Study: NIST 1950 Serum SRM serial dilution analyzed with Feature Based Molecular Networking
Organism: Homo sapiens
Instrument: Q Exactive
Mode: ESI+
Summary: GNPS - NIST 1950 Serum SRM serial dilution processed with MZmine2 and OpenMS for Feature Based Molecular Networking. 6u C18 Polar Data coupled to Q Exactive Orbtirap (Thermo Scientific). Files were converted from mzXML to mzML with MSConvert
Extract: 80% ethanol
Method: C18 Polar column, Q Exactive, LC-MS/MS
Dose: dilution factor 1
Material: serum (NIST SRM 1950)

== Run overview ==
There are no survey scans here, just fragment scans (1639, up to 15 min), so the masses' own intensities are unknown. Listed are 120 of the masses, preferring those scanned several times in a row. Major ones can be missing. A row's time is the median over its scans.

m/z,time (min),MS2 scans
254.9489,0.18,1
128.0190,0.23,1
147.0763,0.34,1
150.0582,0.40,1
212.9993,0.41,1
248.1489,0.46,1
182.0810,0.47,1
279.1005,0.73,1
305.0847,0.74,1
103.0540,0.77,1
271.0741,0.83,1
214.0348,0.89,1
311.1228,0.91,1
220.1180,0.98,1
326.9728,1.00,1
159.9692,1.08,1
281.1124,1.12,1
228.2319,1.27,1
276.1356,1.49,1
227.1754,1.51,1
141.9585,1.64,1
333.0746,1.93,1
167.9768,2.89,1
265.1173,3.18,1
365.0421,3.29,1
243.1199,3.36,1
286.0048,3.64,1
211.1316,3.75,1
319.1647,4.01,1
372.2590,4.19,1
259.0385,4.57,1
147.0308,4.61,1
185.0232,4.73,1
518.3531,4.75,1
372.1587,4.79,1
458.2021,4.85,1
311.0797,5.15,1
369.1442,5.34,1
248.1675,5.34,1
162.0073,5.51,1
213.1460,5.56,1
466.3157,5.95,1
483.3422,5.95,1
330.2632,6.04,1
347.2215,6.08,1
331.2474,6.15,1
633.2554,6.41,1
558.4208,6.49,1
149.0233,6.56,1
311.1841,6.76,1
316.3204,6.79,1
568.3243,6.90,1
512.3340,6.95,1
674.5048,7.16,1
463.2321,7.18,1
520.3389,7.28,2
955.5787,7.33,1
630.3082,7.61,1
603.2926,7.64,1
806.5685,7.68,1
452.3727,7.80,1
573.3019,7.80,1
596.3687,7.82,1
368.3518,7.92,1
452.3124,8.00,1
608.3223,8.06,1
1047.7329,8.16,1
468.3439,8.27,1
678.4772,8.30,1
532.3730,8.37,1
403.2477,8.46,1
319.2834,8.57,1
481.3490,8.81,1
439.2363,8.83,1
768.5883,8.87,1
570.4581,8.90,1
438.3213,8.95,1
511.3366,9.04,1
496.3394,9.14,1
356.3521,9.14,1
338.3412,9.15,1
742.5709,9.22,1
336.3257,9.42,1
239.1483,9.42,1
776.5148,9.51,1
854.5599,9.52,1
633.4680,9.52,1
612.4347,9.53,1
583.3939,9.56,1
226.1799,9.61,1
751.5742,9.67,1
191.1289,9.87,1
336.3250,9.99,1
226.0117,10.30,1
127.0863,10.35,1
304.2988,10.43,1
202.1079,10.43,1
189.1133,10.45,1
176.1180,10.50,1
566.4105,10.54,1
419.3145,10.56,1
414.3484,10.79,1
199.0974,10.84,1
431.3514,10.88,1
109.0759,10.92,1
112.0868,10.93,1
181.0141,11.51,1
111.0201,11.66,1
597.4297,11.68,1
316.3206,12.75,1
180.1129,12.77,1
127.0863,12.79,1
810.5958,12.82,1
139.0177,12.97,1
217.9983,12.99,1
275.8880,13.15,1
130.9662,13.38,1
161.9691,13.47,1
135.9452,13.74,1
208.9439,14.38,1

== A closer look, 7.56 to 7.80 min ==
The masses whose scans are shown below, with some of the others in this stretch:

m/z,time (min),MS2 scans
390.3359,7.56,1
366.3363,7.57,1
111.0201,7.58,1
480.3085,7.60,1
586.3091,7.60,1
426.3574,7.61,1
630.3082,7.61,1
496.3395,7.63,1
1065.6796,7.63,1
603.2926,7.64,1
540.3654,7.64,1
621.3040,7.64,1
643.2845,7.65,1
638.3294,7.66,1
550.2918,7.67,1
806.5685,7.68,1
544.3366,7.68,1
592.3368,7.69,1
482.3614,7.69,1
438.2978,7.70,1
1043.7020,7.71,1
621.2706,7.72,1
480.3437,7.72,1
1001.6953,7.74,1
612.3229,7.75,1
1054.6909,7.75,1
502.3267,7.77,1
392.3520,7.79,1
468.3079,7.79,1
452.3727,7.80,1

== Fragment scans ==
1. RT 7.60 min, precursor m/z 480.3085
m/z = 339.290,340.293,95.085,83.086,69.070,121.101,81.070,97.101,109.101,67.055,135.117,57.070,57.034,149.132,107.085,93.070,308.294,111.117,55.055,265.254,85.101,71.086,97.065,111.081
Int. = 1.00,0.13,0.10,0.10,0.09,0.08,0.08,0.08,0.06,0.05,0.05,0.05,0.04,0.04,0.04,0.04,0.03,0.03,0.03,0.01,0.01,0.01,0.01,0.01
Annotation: Level 3: LPE 18:1 | C23H46NO7P | [M+H]+. The chain is known only by its carbons and double bonds.
Peak formulas, by exact mass: m/z 339.290 C21H39O3+ (C2H8NO4P lost) | m/z 135.117 C10H15+ | m/z 121.101 C9H13+ | m/z 109.101 C8H13+ | m/z 97.101 C7H13+ | m/z 95.085 C7H11+ | m/z 83.086 C6H11+ | m/z 81.070 C6H9+ | m/z 69.070 C5H9+ | m/z 67.055 C5H7+ | m/z 57.070 C4H9+ | m/z 57.034 C3H5O+

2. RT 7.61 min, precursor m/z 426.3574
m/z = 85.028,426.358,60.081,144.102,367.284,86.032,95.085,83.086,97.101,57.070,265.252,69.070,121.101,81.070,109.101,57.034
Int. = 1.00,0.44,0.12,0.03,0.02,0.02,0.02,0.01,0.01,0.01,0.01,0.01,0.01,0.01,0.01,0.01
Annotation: Composition C25H48NO4+; not identified further. (p = 1.00). Class: Fatty Acyls.
Peak formulas, by exact mass: m/z 426.358 precursor | m/z 85.028 C4H5O2+ | m/z 60.081 C3H10N+

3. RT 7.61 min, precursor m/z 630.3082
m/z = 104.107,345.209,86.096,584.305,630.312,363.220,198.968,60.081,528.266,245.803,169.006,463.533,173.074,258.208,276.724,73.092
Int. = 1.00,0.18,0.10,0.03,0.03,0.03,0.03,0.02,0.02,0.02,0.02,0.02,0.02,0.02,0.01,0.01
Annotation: Small ions: 104.107 C5H14NO+, 86.096 C5H12N+.

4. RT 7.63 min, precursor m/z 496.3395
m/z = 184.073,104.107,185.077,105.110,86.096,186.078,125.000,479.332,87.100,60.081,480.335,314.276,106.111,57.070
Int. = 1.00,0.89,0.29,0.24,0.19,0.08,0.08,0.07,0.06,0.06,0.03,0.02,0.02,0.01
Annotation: LPC 16:0, C24H50NO7P, [M+H]+; lysophosphatidylcholine by its class-specific fragments.
Peak formulas, by exact mass: m/z 184.073 C5H15NO4P+ | m/z 125.000 C2H6O4P+ | m/z 104.107 C5H14NO+ | m/z 86.096 C5H12N+ | m/z 60.081 C3H10N+

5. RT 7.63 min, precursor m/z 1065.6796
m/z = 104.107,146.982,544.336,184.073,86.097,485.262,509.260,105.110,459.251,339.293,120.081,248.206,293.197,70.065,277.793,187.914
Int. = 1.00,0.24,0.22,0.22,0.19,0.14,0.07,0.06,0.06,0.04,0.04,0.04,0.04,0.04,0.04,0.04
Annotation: Composition C52H104N2NaO14P2+; not identified further. (p = 0.99).
Peak formulas, by exact mass: m/z 146.982 C2H5NaO4P+ | m/z 120.081 C8H10N+ | m/z 104.107 C5H14NO+ | m/z 86.097 C5H12N+

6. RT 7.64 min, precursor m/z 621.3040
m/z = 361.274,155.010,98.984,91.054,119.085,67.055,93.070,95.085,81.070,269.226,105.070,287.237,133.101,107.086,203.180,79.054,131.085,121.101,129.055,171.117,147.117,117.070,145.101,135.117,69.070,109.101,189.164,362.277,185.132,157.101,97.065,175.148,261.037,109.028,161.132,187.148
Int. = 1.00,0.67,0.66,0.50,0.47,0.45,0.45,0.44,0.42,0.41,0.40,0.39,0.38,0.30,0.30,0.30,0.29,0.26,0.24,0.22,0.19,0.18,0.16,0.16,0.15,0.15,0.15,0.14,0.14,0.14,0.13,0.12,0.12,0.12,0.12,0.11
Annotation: A weak lead: LPI 20:4, C29H49O12P, [M+H]+. (p = 0.64).
Peak formulas, by exact mass: m/z 361.274 C23H37O3+ | m/z 287.237 C20H31O+ | m/z 269.226 C20H29+ | m/z 261.037 C6H14O9P+ | m/z 203.180 C15H23+ | m/z 189.164 C14H21+ | m/z 187.148 C14H19+ | m/z 185.132 C14H17+ | m/z 175.148 C13H19+ | m/z 171.117 C13H15+ | m/z 161.132 C12H17+ | m/z 157.101 C12H13+ | m/z 155.010 C3H8O5P+ | m/z 147.117 C11H15+ | m/z 145.101 C11H13+ | m/z 135.117 C10H15+ | m/z 133.101 C10H13+ | m/z 131.085 C10H11+ | m/z 129.055 C6H9O3+ | m/z 121.101 C9H13+ | m/z 119.085 C9H11+ | m/z 117.070 C9H9+ | m/z 109.101 C8H13+ | m/z 109.028 C6H5O2+ | m/z 107.086 C8H11+ | m/z 105.070 C8H9+ | m/z 98.984 H4O4P+ | m/z 97.065 C6H9O+ | m/z 95.085 C7H11+ | m/z 93.070 C7H9+ | m/z 91.054 C7H7+ | m/z 81.070 C6H9+ | m/z 79.054 C6H7+ | m/z 69.070 C5H9+ | m/z 67.055 C5H7+

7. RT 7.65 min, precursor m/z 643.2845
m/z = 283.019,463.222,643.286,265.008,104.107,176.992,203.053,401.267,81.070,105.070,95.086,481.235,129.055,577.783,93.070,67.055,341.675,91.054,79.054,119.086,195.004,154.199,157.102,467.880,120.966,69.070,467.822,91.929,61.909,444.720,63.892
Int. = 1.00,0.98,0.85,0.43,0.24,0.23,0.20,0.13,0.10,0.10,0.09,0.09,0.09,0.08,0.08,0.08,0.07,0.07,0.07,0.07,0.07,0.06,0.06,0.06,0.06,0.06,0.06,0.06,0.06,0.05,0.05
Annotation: Elutes with scan 6, and the two masses fit one molecule, C29H49O12P, as [M+H]+ there and [M+Na]+ here. Likely the lipid LPI 20:4 (C29H49O12P, [M+Na]+). (p = 0.89).
Peak formulas, by exact mass: m/z 643.286 precursor | m/z 481.235 C25H38O7P+ | m/z 463.222 C23H37NaO6P+ (C6H12O6 lost) | m/z 283.019 C6H13NaO9P+ | m/z 265.008 C6H11NaO8P+ | m/z 203.053 C6H12NaO6+ | m/z 176.992 C3H7NaO5P+ | m/z 157.102 C12H13+ | m/z 129.055 C6H9O3+ | m/z 119.086 C9H11+ | m/z 105.070 C8H9+ | m/z 95.086 C7H11+ | m/z 93.070 C7H9+ | m/z 91.054 C7H7+ | m/z 81.070 C6H9+ | m/z 79.054 C6H7+ | m/z 69.070 C5H9+ | m/z 67.055 C5H7+

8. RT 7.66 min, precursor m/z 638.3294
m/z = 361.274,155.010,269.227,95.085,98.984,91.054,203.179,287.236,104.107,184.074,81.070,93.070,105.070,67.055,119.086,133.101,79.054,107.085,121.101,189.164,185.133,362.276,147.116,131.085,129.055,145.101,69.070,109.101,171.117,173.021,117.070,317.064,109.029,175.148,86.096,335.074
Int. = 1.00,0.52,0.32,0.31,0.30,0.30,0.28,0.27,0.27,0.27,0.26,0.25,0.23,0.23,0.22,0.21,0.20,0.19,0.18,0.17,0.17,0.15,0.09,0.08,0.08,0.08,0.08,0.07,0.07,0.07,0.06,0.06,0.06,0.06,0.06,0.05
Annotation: Appears at about the same time as scan 7, and together they fit one molecule, C29H49O12P, as [M+Na]+ there and [M+NH4]+ here. That would make the ion C29H53NO12P+.
Peak formulas, by exact mass: m/z 361.274 C23H37O3+ | m/z 335.074 C9H20O11P+ | m/z 317.064 C9H18O10P+ | m/z 287.236 C20H31O+ | m/z 269.227 C20H29+ | m/z 203.179 C15H23+ | m/z 189.164 C14H21+ | m/z 185.133 C14H17+ | m/z 184.074 C5H15NO4P+ | m/z 175.148 C13H19+ | m/z 173.021 C3H10O6P+ | m/z 171.117 C13H15+ | m/z 155.010 C3H8O5P+ | m/z 147.116 C11H15+ | m/z 145.101 C11H13+ | m/z 133.101 C10H13+ | m/z 131.085 C10H11+ | m/z 129.055 C6H9O3+ | m/z 121.101 C9H13+ | m/z 119.086 C9H11+ | m/z 117.070 C9H9+ | m/z 109.101 C8H13+ | m/z 109.029 C6H5O2+ | m/z 107.085 C8H11+ | m/z 105.070 C8H9+ | m/z 98.984 H4O4P+ | m/z 95.085 C7H11+ | m/z 93.070 C7H9+ | m/z 91.054 C7H7+ | m/z 81.070 C6H9+ | m/z 79.054 C6H7+ | m/z 69.070 C5H9+ | m/z 67.055 C5H7+

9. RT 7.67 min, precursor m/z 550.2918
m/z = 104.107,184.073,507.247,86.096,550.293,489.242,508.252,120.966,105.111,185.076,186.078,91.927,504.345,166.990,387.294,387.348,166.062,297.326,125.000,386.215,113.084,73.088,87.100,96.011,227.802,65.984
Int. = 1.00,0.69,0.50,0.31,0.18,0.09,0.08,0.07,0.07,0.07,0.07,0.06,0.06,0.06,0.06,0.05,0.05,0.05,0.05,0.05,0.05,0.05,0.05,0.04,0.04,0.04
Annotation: Small ions: 104.107 C5H14NO+, 86.096 C5H12N+.

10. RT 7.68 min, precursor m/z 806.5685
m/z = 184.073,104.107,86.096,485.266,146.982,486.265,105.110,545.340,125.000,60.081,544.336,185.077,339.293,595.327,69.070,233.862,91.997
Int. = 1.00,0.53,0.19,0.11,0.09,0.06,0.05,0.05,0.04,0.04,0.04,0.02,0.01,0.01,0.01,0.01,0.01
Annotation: [M+H]+ of PC 38:6, C46H80NO8P. (p = 0.93).
Peak formulas, by exact mass: m/z 545.340 C32H50O5P+ | m/z 485.266 C25H42O7P+ | m/z 184.073 C5H15NO4P+ | m/z 125.000 C2H6O4P+ | m/z 104.107 C5H14NO+ | m/z 86.096 C5H12N+

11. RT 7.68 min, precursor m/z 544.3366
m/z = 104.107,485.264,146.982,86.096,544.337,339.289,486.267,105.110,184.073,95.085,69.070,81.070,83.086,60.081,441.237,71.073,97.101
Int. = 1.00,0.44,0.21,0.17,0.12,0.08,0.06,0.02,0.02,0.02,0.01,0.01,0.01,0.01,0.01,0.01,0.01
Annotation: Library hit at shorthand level: LPC 18:1 | C26H52NO7P | [M+Na]+.
Peak formulas, by exact mass: m/z 544.337 precursor | m/z 485.264 C23H43NaO7P+ (C3H9N lost) | m/z 441.237 C21H39NaO6P+ (C5H13NO lost) | m/z 339.289 C21H39O3+ | m/z 146.982 C2H5NaO4P+ | m/z 104.107 C5H14NO+ | m/z 97.101 C7H13+ | m/z 95.085 C7H11+ | m/z 86.096 C5H12N+ | m/z 83.086 C6H11+ | m/z 81.070 C6H9+

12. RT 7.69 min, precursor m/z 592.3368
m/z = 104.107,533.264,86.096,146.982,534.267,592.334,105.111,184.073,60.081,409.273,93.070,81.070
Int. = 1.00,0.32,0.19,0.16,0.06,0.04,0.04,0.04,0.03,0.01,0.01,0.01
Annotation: A weak lead: LPC 22:5, C30H52NO7P, [M+Na]+. (p = 0.57).
Peak formulas, by exact mass: m/z 592.334 precursor | m/z 533.264 C27H43NaO7P+ (C3H9N lost) | m/z 146.982 C2H5NaO4P+ | m/z 104.107 C5H14NO+ | m/z 86.096 C5H12N+

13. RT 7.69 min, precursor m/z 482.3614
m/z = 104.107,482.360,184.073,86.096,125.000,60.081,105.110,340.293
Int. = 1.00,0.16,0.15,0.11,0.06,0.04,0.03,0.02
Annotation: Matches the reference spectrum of LPC O-16:0: C24H52NO6P, ion [M+H]+.
Peak formulas, by exact mass: m/z 482.360 precursor | m/z 184.073 C5H15NO4P+ | m/z 125.000 C2H6O4P+ | m/z 104.107 C5H14NO+ | m/z 86.096 C5H12N+ | m/z 60.081 C3H10N+

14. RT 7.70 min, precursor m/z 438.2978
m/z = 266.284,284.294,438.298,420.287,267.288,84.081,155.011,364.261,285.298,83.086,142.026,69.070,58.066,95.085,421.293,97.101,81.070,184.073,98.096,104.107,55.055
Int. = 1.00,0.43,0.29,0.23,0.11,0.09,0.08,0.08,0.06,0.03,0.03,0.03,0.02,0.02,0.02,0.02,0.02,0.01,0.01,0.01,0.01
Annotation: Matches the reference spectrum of LPE O-16:1: C21H44NO6P, ion [M+H]+. The chain is known only by its carbons and double bonds.
Peak formulas, by exact mass: m/z 438.298 precursor | m/z 420.287 C21H43NO5P+ (H2O lost) | m/z 364.261 C18H39NO4P+ (C3H6O2 lost) | m/z 284.294 C18H38NO+ (C3H7O5P lost) | m/z 266.284 C18H36N+ (C3H9O6P lost) | m/z 155.011 C3H8O5P+ | m/z 142.026 C2H9NO4P+ | m/z 98.096 C6H12N+ | m/z 97.101 C7H13+ | m/z 95.085 C7H11+ | m/z 84.081 C5H10N+ | m/z 83.086 C6H11+ | m/z 81.070 C6H9+

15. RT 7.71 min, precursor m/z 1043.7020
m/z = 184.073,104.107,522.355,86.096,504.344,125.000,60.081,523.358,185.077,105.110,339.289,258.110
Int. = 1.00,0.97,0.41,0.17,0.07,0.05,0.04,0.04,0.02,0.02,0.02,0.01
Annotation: Comes out with scan 11, and the two masses fit one molecule, C26H52NO7P, as [M+Na]+ there and [2M+H]+ here. That would make the ion C52H105N2O14P2+.
Peak formulas, by exact mass: m/z 504.344 C26H51NO6P+ | m/z 184.073 C5H15NO4P+ | m/z 125.000 C2H6O4P+ | m/z 104.107 C5H14NO+ | m/z 86.096 C5H12N+ | m/z 60.081 C3H10N+

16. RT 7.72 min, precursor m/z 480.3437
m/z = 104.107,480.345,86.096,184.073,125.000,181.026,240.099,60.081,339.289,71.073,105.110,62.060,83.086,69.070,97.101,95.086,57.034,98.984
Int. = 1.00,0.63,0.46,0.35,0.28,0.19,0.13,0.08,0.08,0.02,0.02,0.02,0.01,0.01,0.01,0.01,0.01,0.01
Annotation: Composition C24H51NO6P+; not identified further. (p = 1.00). Class: Glycerophospholipids.
Peak formulas, by exact mass: m/z 480.345 precursor | m/z 339.289 C21H39O3+ | m/z 240.099 C8H19NO5P+ | m/z 184.073 C5H15NO4P+ | m/z 181.026 C5H10O5P+ | m/z 125.000 C2H6O4P+ | m/z 104.107 C5H14NO+ | m/z 86.096 C5H12N+ | m/z 60.081 C3H10N+

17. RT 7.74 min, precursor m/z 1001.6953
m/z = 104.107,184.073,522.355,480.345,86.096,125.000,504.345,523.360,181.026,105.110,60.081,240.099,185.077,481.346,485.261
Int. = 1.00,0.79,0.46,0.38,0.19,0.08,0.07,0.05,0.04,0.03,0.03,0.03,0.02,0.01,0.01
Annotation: Small ions: 104.107 C5H14NO+, 86.096 C5H12N+.

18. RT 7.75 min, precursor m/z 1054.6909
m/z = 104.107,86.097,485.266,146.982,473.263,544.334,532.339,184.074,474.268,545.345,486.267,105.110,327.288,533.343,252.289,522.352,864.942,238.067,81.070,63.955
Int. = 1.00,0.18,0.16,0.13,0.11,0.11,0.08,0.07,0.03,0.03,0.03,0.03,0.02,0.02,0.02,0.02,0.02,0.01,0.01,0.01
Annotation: Small ions: 104.107 C5H14NO+, 86.097 C5H12N+.

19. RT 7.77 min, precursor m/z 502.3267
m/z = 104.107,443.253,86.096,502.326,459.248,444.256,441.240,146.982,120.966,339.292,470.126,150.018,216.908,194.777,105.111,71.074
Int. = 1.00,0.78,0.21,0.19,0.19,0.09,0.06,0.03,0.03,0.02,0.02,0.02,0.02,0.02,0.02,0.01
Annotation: C24H50NNaO6P+; most likely C24H50NO6P as [M+Na]+. No structure assigned. (p = 0.99).
Peak formulas, by exact mass: m/z 502.326 precursor | m/z 443.253 C21H41NaO6P+ (C3H9N lost) | m/z 104.107 C5H14NO+ | m/z 86.096 C5H12N+

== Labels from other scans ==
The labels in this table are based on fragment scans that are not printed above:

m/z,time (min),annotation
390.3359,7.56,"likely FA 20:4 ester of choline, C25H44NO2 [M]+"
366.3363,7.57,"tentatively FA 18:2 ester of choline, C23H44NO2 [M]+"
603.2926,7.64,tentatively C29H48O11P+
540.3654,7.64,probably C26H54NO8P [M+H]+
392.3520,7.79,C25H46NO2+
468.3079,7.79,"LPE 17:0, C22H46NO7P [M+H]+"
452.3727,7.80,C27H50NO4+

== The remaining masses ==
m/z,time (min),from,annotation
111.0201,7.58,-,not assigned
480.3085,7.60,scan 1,"LPE 18:1, C23H46NO7P [M+H]+"
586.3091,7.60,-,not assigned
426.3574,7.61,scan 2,C25H48NO4+
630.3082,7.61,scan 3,not assigned
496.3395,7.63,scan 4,"LPC 16:0, C24H50NO7P [M+H]+"
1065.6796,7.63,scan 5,C52H104N2NaO14P2+
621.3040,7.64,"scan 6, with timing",probably [M+H]+ of the molecule that gives 643.2845 (likely LPI 20:4)
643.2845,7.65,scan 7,"likely LPI 20:4, C29H49O12P [M+Na]+"
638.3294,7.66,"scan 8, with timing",probably [M+NH4]+ of the molecule that gives 643.2845 (likely LPI 20:4)
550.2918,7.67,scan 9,not assigned
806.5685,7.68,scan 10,"PC 38:6, C46H80NO8P [M+H]+"
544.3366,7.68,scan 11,"putatively LPC 18:1, C26H52NO7P [M+Na]+"
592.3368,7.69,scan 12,"tentatively LPC 22:5, C30H52NO7P [M+Na]+"
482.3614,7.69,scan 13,"putatively LPC O-16:0, C24H52NO6P [M+H]+"
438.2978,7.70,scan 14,"putatively LPE O-16:1, C21H44NO6P [M+H]+"
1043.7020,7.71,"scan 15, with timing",probably [2M+H]+ of the molecule that gives 544.3366 (putatively LPC 18:1)
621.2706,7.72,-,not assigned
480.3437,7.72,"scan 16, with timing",probably [M+H]+ of the molecule that gives 502.3267 (C24H50NO6P)
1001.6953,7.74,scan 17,not assigned
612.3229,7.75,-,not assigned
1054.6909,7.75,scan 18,not assigned
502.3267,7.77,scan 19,probably C24H50NO6P [M+Na]+

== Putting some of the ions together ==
- At 7.65 min, 3 masses probably come from one molecule, likely LPI 20:4 (C29H49O12P): 643.2845 [M+Na]+, 621.3040 [M+H]+ and 638.3294 [M+NH4]+.
- At 7.68 min, 2 masses probably come from one molecule, putatively LPC 18:1 (C26H52NO7P): 544.3366 [M+Na]+ and 1043.7020 [2M+H]+.
- At 7.77 min, 2 masses probably come from one molecule, C24H50NO6P: 502.3267 [M+Na]+ and 480.3437 [M+H]+.